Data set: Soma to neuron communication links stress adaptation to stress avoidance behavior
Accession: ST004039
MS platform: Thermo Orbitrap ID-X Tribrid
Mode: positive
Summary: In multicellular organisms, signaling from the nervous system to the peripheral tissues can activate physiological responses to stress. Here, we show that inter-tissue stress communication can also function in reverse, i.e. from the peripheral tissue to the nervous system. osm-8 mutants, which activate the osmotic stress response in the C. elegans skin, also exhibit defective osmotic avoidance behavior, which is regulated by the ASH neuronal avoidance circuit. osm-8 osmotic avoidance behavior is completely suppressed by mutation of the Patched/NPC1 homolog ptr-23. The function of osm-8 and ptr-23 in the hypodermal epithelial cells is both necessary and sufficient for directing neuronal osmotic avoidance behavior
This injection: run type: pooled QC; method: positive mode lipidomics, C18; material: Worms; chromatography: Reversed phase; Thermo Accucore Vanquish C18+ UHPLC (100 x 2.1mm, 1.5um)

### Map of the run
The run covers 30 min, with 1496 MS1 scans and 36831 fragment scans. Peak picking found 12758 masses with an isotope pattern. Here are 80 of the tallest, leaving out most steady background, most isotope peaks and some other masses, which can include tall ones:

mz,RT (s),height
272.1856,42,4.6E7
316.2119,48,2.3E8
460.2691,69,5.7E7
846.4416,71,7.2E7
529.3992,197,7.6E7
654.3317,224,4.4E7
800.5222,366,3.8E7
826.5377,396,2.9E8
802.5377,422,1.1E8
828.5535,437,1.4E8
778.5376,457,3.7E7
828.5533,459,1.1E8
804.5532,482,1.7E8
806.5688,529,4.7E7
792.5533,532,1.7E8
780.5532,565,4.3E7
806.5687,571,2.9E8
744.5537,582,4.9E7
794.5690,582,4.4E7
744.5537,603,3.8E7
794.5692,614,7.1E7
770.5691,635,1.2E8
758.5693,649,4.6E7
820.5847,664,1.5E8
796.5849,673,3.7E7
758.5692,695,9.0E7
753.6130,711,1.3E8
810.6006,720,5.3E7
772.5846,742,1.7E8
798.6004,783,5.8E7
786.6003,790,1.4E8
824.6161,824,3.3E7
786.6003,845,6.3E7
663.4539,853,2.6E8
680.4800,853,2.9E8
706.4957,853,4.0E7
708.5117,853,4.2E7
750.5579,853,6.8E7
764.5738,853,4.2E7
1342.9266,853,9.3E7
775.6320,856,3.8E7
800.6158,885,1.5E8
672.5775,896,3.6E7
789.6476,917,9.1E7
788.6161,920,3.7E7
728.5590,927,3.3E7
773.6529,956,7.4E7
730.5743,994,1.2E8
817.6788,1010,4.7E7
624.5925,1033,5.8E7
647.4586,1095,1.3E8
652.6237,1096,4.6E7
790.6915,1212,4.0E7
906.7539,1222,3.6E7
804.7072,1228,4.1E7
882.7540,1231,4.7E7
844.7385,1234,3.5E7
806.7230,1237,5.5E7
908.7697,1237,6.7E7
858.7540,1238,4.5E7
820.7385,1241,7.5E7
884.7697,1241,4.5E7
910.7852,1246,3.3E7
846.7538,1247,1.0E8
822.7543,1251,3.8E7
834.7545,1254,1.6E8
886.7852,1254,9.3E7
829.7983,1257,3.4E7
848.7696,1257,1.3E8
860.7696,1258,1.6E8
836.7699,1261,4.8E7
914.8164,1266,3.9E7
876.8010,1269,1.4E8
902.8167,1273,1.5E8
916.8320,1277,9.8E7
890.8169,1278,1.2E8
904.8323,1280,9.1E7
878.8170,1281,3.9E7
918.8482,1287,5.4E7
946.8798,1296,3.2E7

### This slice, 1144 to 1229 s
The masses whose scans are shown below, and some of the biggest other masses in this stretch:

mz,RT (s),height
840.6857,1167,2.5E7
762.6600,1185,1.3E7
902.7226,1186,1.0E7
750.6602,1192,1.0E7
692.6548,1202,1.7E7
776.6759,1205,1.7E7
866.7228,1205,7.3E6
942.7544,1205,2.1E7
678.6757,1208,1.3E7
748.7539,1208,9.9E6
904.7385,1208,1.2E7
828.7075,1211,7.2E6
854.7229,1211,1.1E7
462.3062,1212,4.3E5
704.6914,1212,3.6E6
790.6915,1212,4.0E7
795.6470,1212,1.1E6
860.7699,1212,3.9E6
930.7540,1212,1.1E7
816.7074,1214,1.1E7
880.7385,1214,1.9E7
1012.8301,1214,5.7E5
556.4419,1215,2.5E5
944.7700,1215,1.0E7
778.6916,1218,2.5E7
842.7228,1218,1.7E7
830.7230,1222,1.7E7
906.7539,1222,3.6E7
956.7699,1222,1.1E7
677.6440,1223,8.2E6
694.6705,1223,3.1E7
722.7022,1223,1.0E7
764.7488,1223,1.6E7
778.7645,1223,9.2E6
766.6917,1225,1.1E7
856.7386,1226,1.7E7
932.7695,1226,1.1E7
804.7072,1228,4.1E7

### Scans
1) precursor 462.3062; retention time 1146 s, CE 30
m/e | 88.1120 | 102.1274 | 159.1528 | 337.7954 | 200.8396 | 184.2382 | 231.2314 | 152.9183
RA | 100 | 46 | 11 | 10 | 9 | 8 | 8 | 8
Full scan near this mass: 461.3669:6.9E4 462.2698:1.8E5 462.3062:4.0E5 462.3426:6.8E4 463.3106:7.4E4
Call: Small ions: 102.1274 C6H16N+, 88.1120 C5H14N+. Candidate ion formulas, none certain: C23H44NO8+ 0.68.

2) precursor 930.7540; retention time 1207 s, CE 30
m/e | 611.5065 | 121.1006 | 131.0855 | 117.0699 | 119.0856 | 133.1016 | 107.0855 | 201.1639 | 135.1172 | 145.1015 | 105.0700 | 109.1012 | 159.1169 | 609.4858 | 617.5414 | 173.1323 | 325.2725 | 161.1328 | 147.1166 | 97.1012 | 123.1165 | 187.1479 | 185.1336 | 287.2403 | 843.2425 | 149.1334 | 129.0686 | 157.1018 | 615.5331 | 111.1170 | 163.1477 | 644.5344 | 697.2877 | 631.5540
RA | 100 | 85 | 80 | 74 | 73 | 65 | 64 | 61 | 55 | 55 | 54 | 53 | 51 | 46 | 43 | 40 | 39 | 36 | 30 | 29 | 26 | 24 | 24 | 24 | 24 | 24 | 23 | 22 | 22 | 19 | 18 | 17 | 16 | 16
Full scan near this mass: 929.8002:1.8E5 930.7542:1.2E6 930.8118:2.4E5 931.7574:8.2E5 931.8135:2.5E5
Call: Ion formula C60H100NO6+; adduct and structure open. Estimated probability 1.00. Class: Glycerolipids.
Fragment ions:
  97.1012: C7H13+
  105.0700: C8H9+
  107.0855: C8H11+
  109.1012: C8H13+
  111.1170: C8H15+
  117.0699: C9H9+
  119.0856: C9H11+
  121.1006: C9H13+
  123.1165: C9H15+
  131.0855: C10H11+
  133.1016: C10H13+
  135.1172: C10H15+
  145.1015: C11H13+
  147.1166: C11H15+
  157.1018: C12H13+
  159.1169: C12H15+
  161.1328: C12H17+
  163.1477: C12H19+
  173.1323: C13H17+
  187.1479: C14H19+
  201.1639: C15H21+
  325.2725: C20H37O3+
  609.4858: C40H65O4+
  611.5065: C43H65NO+•
  615.5331: C40H71O4+
  631.5540: C40H73NO4+•

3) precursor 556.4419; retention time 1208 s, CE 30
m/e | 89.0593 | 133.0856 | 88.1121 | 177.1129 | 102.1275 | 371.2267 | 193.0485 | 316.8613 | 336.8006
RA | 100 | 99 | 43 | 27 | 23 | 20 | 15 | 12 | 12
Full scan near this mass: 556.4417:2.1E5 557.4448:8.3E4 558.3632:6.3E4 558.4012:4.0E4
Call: Ion formula C28H62NO9+; adduct and structure open. Estimated probability 1.00. Class: Organooxygen compounds.
Fragment ions:
  89.0593: C4H9O2+
  133.0856: C6H13O3+
  371.2267: C16H35O9+

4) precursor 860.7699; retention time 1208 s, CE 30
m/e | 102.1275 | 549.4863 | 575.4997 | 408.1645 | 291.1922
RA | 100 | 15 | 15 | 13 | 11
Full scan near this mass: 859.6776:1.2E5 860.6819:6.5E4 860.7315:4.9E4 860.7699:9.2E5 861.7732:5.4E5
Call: Ion formula C54H102NO6+; adduct and structure open. Estimated probability 0.92. Class: Glycerolipids.
Fragment ions:
  549.4863: C35H65O4+

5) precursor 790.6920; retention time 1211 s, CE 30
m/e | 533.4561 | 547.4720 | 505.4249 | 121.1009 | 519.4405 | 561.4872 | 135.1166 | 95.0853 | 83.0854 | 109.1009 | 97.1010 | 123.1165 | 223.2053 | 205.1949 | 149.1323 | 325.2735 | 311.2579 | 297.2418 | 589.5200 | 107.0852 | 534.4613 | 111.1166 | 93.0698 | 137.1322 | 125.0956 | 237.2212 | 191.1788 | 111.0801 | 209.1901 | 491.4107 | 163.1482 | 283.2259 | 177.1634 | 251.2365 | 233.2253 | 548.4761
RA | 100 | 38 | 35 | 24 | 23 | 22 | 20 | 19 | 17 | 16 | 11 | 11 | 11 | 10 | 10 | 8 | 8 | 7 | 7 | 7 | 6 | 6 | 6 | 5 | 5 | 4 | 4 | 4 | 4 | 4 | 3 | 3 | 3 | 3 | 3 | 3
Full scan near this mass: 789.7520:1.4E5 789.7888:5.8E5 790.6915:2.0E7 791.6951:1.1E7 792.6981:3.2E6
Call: [M+NH4]+ of TG 46:3, C49H88O6 (rule-based lipid annotation).
Fragment ions:
  83.0854: C6H11+
  93.0698: C7H9+
  95.0853: C7H11+
  97.1010: C7H13+
  107.0852: C8H11+
  109.1009: C8H13+
  111.0801: C7H11O+
  111.1166: C8H15+
  121.1009: C9H13+
  123.1165: C9H15+
  125.0956: C8H13O+
  135.1166: C10H15+
  137.1322: C10H17+
  149.1323: C11H17+
  191.1788: C14H23+
  205.1949: C15H25+
  209.1901: C14H25O+
  223.2053: C15H27O+
  237.2212: C16H29O+
  297.2418: C18H33O3+
  311.2579: C19H35O3+
  325.2735: C20H37O3+
  505.4249: C32H57O4+
  519.4405: C33H59O4+
  533.4561: C34H61O4+
  547.4720: C35H63O4+
  561.4872: C36H65O4+

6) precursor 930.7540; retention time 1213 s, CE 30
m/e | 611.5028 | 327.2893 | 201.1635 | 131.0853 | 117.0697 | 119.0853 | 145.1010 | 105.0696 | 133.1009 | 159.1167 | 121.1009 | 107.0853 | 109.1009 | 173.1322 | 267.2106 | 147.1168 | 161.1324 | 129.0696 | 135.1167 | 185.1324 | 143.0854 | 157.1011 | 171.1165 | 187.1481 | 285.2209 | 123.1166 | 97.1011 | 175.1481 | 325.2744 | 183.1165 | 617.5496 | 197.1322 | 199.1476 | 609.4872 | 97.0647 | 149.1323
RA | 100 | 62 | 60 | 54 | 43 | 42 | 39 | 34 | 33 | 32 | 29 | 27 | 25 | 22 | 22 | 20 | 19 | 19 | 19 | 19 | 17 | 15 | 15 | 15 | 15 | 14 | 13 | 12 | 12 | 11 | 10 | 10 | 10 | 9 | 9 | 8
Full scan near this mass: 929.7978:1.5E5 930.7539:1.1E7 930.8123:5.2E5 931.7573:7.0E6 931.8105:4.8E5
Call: triacylglycerol; TG 57:10; C60H96O6; [M+NH4]+.
Fragment ions:
  97.0647: C6H9O+
  97.1011: C7H13+
  105.0696: C8H9+
  107.0853: C8H11+
  109.1009: C8H13+
  117.0697: C9H9+
  119.0853: C9H11+
  121.1009: C9H13+
  123.1166: C9H15+
  129.0696: C10H9+
  131.0853: C10H11+
  133.1009: C10H13+
  135.1167: C10H15+
  143.0854: C11H11+
  145.1010: C11H13+
  147.1168: C11H15+
  149.1323: C11H17+
  157.1011: C12H13+
  159.1167: C12H15+
  161.1324: C12H17+
  171.1165: C13H15+
  173.1322: C13H17+
  175.1481: C13H19+
  183.1165: C14H15+
  185.1324: C14H17+
  187.1481: C14H19+
  197.1322: C15H17+
  199.1476: C15H19+
  201.1635: C15H21+
  267.2106: C20H27+
  285.2209: C20H29O+
  327.2893: C20H39O3+
  609.4872: C40H65O4+
  611.5028: C40H67O4+
  617.5496: C40H73O4+

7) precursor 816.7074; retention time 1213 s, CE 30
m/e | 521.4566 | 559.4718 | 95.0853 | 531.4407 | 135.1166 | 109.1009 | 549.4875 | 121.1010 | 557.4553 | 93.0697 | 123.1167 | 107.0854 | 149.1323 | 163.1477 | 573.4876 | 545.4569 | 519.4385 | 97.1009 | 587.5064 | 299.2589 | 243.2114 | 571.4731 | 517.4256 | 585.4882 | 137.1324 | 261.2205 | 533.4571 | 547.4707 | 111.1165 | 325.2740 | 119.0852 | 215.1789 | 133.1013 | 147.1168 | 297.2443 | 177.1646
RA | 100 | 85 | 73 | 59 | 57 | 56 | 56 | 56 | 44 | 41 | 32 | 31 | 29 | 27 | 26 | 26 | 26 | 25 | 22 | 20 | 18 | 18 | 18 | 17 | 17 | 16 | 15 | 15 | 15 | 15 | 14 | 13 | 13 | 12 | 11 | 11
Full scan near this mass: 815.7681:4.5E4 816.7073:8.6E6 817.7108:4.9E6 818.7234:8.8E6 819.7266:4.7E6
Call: Lipid: TG 48:4 (C51H90O6, [M+NH4]+). Sum composition; the individual chains are not resolved.
Fragment ions:
  93.0697: C7H9+
  95.0853: C7H11+
  97.1009: C7H13+
  107.0854: C8H11+
  109.1009: C8H13+
  111.1165: C8H15+
  119.0852: C9H11+
  121.1010: C9H13+
  123.1167: C9H15+
  133.1013: C10H13+
  135.1166: C10H15+
  137.1324: C10H17+
  147.1168: C11H15+
  149.1323: C11H17+
  163.1477: C12H19+
  215.1789: C16H23+
  261.2205: C18H29O+
  297.2443: C21H31N+•
  325.2740: C20H37O3+
  517.4256: C33H57O4+
  519.4385: C33H59O4+
  521.4566: C33H61O4+
  531.4407: C34H59O4+
  533.4571: C34H61O4+
  545.4569: C35H61O4+
  547.4707: C35H63O4+
  549.4875: C35H65O4+
  557.4553: C36H61O4+
  559.4718: C36H63O4+
  573.4876: C37H65O4+
  585.4882: C38H65O4+

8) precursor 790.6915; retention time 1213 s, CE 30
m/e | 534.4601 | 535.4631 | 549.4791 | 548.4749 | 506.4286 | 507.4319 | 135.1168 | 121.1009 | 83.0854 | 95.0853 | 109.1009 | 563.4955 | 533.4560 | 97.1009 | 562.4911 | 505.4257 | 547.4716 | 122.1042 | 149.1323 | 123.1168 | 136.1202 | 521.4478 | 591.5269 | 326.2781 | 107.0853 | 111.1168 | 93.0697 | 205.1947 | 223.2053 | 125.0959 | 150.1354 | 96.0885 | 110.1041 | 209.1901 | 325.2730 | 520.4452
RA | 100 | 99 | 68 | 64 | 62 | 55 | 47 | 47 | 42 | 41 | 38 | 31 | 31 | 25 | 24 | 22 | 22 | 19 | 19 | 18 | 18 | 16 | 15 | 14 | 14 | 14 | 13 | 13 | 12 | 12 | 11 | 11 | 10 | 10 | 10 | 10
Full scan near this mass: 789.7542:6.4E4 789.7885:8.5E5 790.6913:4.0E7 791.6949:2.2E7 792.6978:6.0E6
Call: [M+NH4]+ of TG 46:3, C49H88O6 (rule-based lipid annotation). Only the total of carbons and double bonds is known.
Fragment ions:
  83.0854: C6H11+
  93.0697: C7H9+
  95.0853: C7H11+
  97.1009: C7H13+
  107.0853: C8H11+
  109.1009: C8H13+
  111.1168: C8H15+
  121.1009: C9H13+
  123.1168: C9H15+
  125.0959: C8H13O+
  135.1168: C10H15+
  149.1323: C11H17+
  205.1947: C15H25+
  209.1901: C14H25O+
  223.2053: C15H27O+
  325.2730: C20H37O3+
  505.4257: C32H57O4+
  533.4560: C34H61O4+
  547.4716: C35H63O4+

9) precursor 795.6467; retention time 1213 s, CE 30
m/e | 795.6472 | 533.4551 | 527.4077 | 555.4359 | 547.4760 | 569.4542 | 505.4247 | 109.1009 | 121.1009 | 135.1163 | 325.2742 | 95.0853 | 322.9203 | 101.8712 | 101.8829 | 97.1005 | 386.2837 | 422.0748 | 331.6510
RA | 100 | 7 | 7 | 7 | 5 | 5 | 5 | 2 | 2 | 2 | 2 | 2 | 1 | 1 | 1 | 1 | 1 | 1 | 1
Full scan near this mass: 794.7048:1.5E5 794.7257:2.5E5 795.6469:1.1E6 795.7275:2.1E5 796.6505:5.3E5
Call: Appears at about the same time as scan 5, and the two masses fit one molecule, C49H88O6, as [M+NH4]+ there and [M+Na]+ here. The ion is then C49H88NaO6+.
Fragment ions:
  95.0853: C7H11+
  97.1005: C7H13+
  109.1009: C8H13+
  121.1009: C9H13+
  135.1163: C10H15+
  505.4247: C32H57O4+
  533.4551: C34H61O4+
  555.4359: C34H60NaO4+
  795.6472: C49H88NaO6+ (precursor)

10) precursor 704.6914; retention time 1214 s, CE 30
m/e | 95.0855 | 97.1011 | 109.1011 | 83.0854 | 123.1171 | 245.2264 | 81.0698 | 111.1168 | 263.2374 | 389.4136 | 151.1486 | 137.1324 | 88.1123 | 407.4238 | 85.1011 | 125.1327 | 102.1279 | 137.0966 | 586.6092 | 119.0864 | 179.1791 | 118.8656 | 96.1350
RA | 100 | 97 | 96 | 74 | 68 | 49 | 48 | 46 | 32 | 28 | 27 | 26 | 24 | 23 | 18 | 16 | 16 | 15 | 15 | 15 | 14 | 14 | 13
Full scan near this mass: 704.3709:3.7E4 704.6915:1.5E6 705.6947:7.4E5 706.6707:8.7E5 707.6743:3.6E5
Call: Ion formula C46H90NO3+; adduct and structure open. Estimated probability 0.96.
Fragment ions:
  81.0698: C6H9+
  83.0854: C6H11+
  85.1011: C6H13+
  95.0855: C7H11+
  97.1011: C7H13+
  109.1011: C8H13+
  111.1168: C8H15+
  123.1171: C9H15+
  125.1327: C9H17+
  137.0966: C9H13O+
  137.1324: C10H17+
  151.1486: C11H19+
  179.1791: C13H23+
  245.2264: C18H29+
  263.2374: C18H31O+
  389.4136: C28H53+
  407.4238: C28H55O+

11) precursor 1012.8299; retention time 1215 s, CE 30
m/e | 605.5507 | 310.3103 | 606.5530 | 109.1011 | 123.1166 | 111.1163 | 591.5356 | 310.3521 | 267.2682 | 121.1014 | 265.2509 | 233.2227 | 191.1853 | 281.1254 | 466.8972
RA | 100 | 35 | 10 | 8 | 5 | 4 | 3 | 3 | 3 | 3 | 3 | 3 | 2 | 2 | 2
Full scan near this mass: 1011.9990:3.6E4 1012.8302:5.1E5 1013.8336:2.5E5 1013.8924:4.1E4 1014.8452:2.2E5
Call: Ion C59H115NO9P+, likely [M+H]+ of C59H114NO9P; structure open. Estimated probability 0.95. Class: Glycerophospholipids.
Possible structures for C59H114NO9P [M+H]+ (probability):
  45% CCCCCCCCC=CCCCCCCCC(=O)OC(COC(=O)CCCCCCCCCCCCCCCCC)COP(=O)(O)OCCNC(=O)CCCCCCCCCCCCCCCCC
  3% CCCCCCCCC=CCCCCCCCCCCCCCCCC(=O)OC(COC(=O)CCCCCCCCC)COP(=O)(O)OCCNC(=O)CCCCCCCCCCCCCCCCC
  52% not listed
Fragment ions:
  109.1011: C8H13+
  111.1163: C8H15+
  123.1166: C9H15+
  310.3103: C20H40NO+
  605.5507: C39H73O4+

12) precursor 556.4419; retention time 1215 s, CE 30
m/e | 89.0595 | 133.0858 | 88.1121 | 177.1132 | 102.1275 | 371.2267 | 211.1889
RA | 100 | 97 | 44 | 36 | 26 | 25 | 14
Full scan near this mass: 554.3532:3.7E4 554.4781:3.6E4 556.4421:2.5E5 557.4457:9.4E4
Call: Ion formula C28H62NO9+; adduct and structure open. Estimated probability 1.00. Class: Organooxygen compounds.
Fragment ions:
  89.0595: C4H9O2+
  133.0858: C6H13O3+
  371.2267: C16H35O9+

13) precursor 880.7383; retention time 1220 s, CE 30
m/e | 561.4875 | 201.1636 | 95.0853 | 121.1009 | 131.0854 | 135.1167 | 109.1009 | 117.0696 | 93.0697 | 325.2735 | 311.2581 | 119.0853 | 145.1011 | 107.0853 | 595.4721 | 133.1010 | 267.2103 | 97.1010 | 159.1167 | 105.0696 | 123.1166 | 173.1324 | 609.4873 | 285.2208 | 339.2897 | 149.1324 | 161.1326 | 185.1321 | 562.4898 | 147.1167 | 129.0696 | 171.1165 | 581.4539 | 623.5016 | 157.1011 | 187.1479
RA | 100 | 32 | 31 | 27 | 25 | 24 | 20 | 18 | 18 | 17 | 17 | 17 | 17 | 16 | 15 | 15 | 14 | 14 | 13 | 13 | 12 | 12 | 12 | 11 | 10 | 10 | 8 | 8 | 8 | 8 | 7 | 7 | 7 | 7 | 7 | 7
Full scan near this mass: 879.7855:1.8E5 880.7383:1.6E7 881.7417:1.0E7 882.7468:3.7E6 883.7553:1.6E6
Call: Lipid: TG 53:7 (C56H94O6, [M+NH4]+).
Fragment ions:
  93.0697: C7H9+
  95.0853: C7H11+
  97.1010: C7H13+
  105.0696: C8H9+
  107.0853: C8H11+
  109.1009: C8H13+
  117.0696: C9H9+
  119.0853: C9H11+
  121.1009: C9H13+
  123.1166: C9H15+
  129.0696: C10H9+
  131.0854: C10H11+
  133.1010: C10H13+
  135.1167: C10H15+
  145.1011: C11H13+
  147.1167: C11H15+
  149.1324: C11H17+
  157.1011: C12H13+
  159.1167: C12H15+
  161.1326: C12H17+
  171.1165: C13H15+
  173.1324: C13H17+
  185.1321: C14H17+
  187.1479: C14H19+
  201.1636: C15H21+
  267.2103: C20H27+
  285.2208: C20H29O+
  311.2581: C19H35O3+
  325.2735: C20H37O3+
  339.2897: C21H39O3+
  561.4875: C36H65O4+
  581.4539: C38H61O4+
  595.4721: C39H63O4+
  609.4873: C40H65O4+
  623.5016: C41H67O4+

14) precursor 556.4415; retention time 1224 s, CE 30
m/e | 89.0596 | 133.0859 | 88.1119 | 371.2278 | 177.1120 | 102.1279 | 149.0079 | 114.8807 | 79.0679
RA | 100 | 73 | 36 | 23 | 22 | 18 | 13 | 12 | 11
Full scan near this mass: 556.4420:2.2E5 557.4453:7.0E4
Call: Ion formula C28H62NO9+; adduct and structure open. Estimated probability 1.00. Class: Organooxygen compounds.
Fragment ions:
  89.0596: C4H9O2+
  133.0859: C6H13O3+
  149.0079: C4H5O6+
  177.1120: C8H17O4+
  371.2278: C16H35O9+

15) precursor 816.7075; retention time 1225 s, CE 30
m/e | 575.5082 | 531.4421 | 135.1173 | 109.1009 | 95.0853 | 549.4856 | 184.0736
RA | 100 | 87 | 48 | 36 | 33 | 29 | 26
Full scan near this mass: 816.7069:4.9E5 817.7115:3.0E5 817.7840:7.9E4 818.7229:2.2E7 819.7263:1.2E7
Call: Ion formula C51H94NO6+; adduct and structure open.

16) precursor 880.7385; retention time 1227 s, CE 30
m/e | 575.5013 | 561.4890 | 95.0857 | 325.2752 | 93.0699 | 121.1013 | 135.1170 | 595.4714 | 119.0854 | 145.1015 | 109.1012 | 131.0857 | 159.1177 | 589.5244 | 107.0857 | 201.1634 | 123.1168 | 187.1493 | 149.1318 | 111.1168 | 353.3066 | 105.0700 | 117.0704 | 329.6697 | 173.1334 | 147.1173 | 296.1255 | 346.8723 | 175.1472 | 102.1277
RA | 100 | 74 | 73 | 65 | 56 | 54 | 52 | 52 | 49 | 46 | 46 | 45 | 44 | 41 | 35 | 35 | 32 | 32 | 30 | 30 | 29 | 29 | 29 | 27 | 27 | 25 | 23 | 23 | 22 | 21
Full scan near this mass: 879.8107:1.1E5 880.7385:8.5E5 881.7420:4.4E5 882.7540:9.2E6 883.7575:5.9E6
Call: Ion formula C56H98NO6+; adduct and structure open. Estimated probability 0.99. Class: Glycerolipids.
Fragment ions:
  93.0699: C7H9+
  95.0857: C7H11+
  105.0700: C8H9+
  107.0857: C8H11+
  109.1012: C8H13+
  111.1168: C8H15+
  117.0704: C9H9+
  119.0854: C9H11+
  121.1013: C9H13+
  123.1168: C9H15+
  131.0857: C10H11+
  135.1170: C10H15+
  145.1015: C11H13+
  147.1173: C11H15+
  149.1318: C11H17+
  175.1472: C13H19+
  201.1634: C15H21+
  296.1255: C15H20O6+•
  325.2752: C23H35N+•
  353.3066: C25H39N+•
  561.4890: C39H63NO+•
  575.5013: C37H67O4+
  595.4714: C39H63O4+

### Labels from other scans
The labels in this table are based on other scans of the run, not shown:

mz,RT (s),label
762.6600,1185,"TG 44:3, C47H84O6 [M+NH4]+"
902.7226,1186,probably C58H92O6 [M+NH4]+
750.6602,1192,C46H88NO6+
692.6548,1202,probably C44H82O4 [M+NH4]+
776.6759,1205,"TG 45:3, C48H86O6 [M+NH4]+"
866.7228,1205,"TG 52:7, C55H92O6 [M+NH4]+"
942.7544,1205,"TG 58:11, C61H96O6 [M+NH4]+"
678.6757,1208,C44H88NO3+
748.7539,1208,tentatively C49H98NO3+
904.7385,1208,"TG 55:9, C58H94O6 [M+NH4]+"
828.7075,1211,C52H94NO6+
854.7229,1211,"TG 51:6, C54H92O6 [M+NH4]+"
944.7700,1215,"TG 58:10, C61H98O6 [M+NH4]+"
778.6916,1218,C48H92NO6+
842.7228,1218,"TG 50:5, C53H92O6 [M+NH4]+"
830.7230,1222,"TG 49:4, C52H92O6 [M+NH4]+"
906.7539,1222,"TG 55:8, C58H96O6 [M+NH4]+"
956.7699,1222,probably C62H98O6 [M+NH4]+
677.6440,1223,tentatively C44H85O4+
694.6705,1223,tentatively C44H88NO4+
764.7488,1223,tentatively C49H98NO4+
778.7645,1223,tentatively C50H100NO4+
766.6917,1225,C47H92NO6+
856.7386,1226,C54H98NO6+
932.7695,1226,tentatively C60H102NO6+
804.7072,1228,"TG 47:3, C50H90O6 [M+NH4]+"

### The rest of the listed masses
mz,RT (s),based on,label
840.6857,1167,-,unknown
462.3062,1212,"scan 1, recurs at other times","unknown (perhaps background, or a peak's tail)"
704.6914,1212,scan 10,C46H90NO3+
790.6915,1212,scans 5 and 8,"TG 46:3, C49H88O6 [M+NH4]+"
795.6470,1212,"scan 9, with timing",probably [M+Na]+ of the molecule that gives 790.6915 (TG 46:3)
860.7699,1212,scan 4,C54H102NO6+
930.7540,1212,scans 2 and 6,"TG 57:10, C60H96O6 [M+NH4]+"
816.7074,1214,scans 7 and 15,"TG 48:4, C51H90O6 [M+NH4]+"
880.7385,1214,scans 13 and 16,"TG 53:7, C56H94O6 [M+NH4]+"
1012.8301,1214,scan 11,probably C59H114NO9P [M+H]+
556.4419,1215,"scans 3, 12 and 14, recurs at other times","C28H62NO9+ (perhaps background, or a peak's tail)"
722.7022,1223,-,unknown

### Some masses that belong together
- At 1212 s, 2 masses probably come from one molecule, TG 46:3 (C49H88O6): 790.6915 [M+NH4]+ and 795.6470 [M+Na]+.